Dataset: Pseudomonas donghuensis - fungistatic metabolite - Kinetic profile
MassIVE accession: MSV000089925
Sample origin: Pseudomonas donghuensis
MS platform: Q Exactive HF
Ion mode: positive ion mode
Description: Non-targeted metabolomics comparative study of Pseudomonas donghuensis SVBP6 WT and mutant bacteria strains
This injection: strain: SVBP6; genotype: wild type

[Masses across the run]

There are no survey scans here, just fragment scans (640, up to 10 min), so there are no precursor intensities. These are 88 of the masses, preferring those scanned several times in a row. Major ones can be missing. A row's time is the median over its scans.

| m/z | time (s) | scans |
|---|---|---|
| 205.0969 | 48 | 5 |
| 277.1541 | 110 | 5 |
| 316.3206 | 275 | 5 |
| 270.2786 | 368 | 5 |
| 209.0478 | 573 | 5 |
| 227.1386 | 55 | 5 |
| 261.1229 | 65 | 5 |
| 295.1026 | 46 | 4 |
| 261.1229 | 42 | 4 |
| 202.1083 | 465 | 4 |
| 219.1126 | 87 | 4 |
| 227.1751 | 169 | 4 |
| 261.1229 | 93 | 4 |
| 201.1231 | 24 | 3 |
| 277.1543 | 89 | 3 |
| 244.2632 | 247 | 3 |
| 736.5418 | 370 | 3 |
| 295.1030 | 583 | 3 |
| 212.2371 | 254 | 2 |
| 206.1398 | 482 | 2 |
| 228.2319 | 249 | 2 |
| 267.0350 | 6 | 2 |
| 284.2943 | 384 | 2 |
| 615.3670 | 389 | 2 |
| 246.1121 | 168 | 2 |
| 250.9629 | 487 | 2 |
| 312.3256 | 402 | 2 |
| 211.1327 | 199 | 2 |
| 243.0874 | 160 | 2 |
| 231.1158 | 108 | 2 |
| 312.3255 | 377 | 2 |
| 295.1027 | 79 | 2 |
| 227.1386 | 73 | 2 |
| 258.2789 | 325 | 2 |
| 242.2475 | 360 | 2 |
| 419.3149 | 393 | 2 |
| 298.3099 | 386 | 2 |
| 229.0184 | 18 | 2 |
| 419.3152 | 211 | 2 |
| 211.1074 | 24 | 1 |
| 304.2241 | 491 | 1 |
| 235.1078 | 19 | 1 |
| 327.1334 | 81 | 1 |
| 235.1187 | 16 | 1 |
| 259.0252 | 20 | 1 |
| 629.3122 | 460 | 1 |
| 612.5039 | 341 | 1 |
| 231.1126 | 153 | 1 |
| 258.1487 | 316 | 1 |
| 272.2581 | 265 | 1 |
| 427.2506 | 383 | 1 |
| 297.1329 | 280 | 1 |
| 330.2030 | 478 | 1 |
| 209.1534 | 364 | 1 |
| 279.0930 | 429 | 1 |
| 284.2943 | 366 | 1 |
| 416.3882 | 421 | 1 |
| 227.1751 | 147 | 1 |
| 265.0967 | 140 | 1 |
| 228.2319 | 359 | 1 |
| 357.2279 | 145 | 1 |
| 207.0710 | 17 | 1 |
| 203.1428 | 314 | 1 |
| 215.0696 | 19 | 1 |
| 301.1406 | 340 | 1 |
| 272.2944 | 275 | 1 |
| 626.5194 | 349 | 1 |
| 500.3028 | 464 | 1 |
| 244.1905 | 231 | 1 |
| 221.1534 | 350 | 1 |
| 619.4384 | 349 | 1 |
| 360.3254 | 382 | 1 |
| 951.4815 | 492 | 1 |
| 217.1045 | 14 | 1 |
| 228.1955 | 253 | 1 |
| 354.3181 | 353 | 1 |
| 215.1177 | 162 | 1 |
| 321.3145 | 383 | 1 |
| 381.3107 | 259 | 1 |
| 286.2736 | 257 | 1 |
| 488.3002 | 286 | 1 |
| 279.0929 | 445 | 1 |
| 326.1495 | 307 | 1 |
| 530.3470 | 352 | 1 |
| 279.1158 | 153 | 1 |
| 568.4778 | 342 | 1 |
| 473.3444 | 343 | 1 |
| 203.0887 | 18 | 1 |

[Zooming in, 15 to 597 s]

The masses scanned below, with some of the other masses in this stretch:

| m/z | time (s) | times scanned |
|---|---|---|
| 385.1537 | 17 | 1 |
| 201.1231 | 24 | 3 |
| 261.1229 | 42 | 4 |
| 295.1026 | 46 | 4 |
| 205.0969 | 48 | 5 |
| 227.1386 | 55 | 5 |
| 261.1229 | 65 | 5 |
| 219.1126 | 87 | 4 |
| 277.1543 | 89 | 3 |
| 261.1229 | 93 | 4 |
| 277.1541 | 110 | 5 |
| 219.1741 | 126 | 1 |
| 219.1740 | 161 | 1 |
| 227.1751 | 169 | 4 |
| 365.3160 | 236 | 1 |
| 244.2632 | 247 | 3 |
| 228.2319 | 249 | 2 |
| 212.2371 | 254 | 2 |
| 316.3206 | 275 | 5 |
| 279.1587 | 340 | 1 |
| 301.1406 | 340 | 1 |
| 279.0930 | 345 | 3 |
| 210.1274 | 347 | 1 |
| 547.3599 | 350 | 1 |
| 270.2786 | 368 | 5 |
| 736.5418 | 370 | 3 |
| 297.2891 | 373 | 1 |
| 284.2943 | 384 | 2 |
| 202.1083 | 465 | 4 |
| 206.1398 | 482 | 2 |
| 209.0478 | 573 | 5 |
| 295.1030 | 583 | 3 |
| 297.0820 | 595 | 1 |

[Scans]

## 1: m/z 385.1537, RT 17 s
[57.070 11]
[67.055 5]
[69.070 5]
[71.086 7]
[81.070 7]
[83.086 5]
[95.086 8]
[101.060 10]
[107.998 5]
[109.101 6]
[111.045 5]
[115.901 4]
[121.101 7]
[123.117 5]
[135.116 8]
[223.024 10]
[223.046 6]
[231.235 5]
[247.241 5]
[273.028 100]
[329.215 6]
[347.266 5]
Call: Tentatively 2-Ethylhexyl diphenyl phosphate, CCCCC(CC)COP(=O)(Oc1ccccc1)Oc1ccccc1 (C20H27O4P, [M+Na]+). Class: Organic phosphoric acids and derivatives.
Structure candidates for C20H27O4P [M+Na]+, most likely first: 2-Ethylhexyl diphenyl phosphate, CCCCC(CC)COP(=O)(Oc1ccccc1)Oc1ccccc1: 0.56; other: 0.44
Assigned peaks: m/z 273.028 C12H11NaO4P+; m/z 135.116 C10H15+; m/z 123.117 C9H15+; m/z 121.101 C9H13+; m/z 109.101 C8H13+; m/z 95.086 C7H11+; m/z 83.086 C6H11+; m/z 81.070 C6H9+; m/z 71.086 C5H11+; m/z 69.070 C5H9+; m/z 67.055 C5H7+; m/z 57.070 C4H9+

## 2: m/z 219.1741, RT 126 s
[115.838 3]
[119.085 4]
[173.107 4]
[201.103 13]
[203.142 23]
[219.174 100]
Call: C15H23O+; most likely C15H22O as [M+H]+. No structure assigned.
Assigned peaks: m/z 219.174 C15H23O+ (precursor); m/z 203.142 C14H19O+; m/z 119.085 C9H11+

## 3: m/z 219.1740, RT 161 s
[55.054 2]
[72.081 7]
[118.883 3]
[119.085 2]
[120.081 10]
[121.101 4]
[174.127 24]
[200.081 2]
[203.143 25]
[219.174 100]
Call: By mass alone: 174.127 C12H16N+, 121.101 C9H13+, 119.085 C9H11+, 55.054 C4H7+. No confident formula. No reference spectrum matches.

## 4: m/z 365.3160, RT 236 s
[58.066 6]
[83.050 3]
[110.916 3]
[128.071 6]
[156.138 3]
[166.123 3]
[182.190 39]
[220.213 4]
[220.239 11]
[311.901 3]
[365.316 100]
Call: C22H41N2O2+; most likely C22H40N2O2 as [M+H]+. No structure assigned.
Structure candidates for C22H40N2O2 [M+H]+, most likely first: CCCCCCN1C(=O)C2(CC(C)(C)NC(C)(C)C2)OC12CCCCC2: 0.25; CC1(C)CC2(CC(C)(C)N1)OC1(CCCCCCCCCCC1)NC2=O: 0.23; CCCCCCCCC1CC2(C1)NC(=O)C1(CC(C)(C)NC(C)(C)C1)O2: 0.06; CC1(C)NCCC2(OC3(CCCCCCCCCCC3)NC2=O)C1(C)C: 0.05; other: 0.41
Assigned peaks: m/z 365.316 C22H41N2O2+ (precursor); m/z 182.190 C12H24N+; m/z 166.123 C10H16NO+; m/z 156.138 C9H18NO+; m/z 128.071 C6H10NO2+; m/z 83.050 C5H7O+; m/z 58.066 C3H8N+

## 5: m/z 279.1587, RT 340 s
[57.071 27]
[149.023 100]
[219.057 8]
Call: [M+H]+ of C16H22O4; probably Dibutyl phthalate, CCCCOC(=O)c1ccccc1C(=O)OCCCC or a near isomer. Class: Benzene and substituted derivatives.
Assigned peaks: m/z 149.023 C8H5O3+; m/z 57.071 C4H9+

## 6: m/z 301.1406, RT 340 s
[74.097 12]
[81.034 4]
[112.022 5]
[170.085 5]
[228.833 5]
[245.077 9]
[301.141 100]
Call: Appears at about the same time as scan 5, and the two masses fit one molecule, C16H22O4, as [M+H]+ there and [M+Na]+ here. So this ion is probably C16H22NaO4+.

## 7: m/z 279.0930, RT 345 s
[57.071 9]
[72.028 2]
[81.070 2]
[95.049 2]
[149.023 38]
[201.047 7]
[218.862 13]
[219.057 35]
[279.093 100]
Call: Tentative composition C18H16OP+.

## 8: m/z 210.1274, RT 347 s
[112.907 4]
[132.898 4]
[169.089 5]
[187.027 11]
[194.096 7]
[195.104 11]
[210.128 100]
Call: Tentative composition C15H16N+.
Assigned peaks: m/z 210.128 C15H16N+ (precursor); m/z 195.104 C14H13N+•; m/z 194.096 C14H12N+; m/z 169.089 C12H11N+•

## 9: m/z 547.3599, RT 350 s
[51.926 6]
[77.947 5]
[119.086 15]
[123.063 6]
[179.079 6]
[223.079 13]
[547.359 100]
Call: Tentative composition C27H56KO8+. This ion alone may not settle the call.

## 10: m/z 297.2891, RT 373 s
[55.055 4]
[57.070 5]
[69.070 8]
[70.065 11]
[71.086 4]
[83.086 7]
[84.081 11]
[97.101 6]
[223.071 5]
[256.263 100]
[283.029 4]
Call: Tentative composition C18H37N2O+.
Assigned peaks: m/z 256.263 C16H34NO+; m/z 97.101 C7H13+; m/z 84.081 C5H10N+; m/z 83.086 C6H11+; m/z 71.086 C5H11+; m/z 70.065 C4H8N+; m/z 69.070 C5H9+; m/z 57.070 C4H9+; m/z 55.055 C4H7+

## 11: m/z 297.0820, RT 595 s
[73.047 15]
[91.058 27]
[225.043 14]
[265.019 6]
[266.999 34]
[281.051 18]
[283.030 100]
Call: Probably not a sample metabolite as such: iron adduct ion, FeC10H25O4S+.

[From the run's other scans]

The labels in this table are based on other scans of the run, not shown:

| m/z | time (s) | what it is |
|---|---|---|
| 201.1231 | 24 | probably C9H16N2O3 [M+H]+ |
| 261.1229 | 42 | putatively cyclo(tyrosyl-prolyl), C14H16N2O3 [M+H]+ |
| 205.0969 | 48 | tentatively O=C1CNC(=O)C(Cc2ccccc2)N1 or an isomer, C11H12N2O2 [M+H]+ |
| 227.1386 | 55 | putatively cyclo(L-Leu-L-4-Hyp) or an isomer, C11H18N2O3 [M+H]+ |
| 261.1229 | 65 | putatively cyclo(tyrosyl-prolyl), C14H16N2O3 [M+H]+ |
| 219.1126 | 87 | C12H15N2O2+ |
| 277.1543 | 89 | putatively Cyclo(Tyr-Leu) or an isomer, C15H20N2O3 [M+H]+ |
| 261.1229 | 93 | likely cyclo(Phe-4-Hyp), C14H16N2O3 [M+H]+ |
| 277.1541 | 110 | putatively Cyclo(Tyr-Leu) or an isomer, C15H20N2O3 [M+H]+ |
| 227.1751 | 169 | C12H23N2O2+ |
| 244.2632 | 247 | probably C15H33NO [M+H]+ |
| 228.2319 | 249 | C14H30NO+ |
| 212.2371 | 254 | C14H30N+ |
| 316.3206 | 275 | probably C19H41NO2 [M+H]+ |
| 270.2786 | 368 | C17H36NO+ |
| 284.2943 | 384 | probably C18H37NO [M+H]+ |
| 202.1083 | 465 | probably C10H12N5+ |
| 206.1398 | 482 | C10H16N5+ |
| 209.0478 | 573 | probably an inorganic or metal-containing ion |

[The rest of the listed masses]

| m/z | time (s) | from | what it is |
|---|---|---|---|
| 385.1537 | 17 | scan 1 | tentatively 2-Ethylhexyl diphenyl phosphate, C20H27O4P [M+Na]+, usually a lab contaminant |
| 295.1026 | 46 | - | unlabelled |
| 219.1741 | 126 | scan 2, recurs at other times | probably C15H22O [M+H]+ (perhaps background, or a peak's tail) |
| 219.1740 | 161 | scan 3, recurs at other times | unlabelled (perhaps background, or a peak's tail) |
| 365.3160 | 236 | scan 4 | probably C22H40N2O2 [M+H]+ |
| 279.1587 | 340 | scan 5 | likely Dibutyl phthalate or an isomer, C16H22O4 [M+H]+, usually a lab contaminant |
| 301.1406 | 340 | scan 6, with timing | probably [M+Na]+ of the molecule that gives 279.1587 (likely Dibutyl phthalate or an isomer), usually a lab contaminant |
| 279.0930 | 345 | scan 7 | tentatively C18H16OP+ |
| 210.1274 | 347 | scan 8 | tentatively C15H16N+ |
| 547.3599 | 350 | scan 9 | tentatively C27H56KO8+ |
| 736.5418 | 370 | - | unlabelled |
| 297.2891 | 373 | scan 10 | tentatively C18H37N2O+ |
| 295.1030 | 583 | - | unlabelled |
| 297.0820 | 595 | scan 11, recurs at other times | probably an iron adduct ion (perhaps background, or a peak's tail) |

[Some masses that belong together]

- At 340 s, 2 masses probably come from one molecule, likely Dibutyl phthalate or an isomer (C16H22O4), usually a lab contaminant: 279.1587 [M+H]+ and 301.1406 [M+Na]+.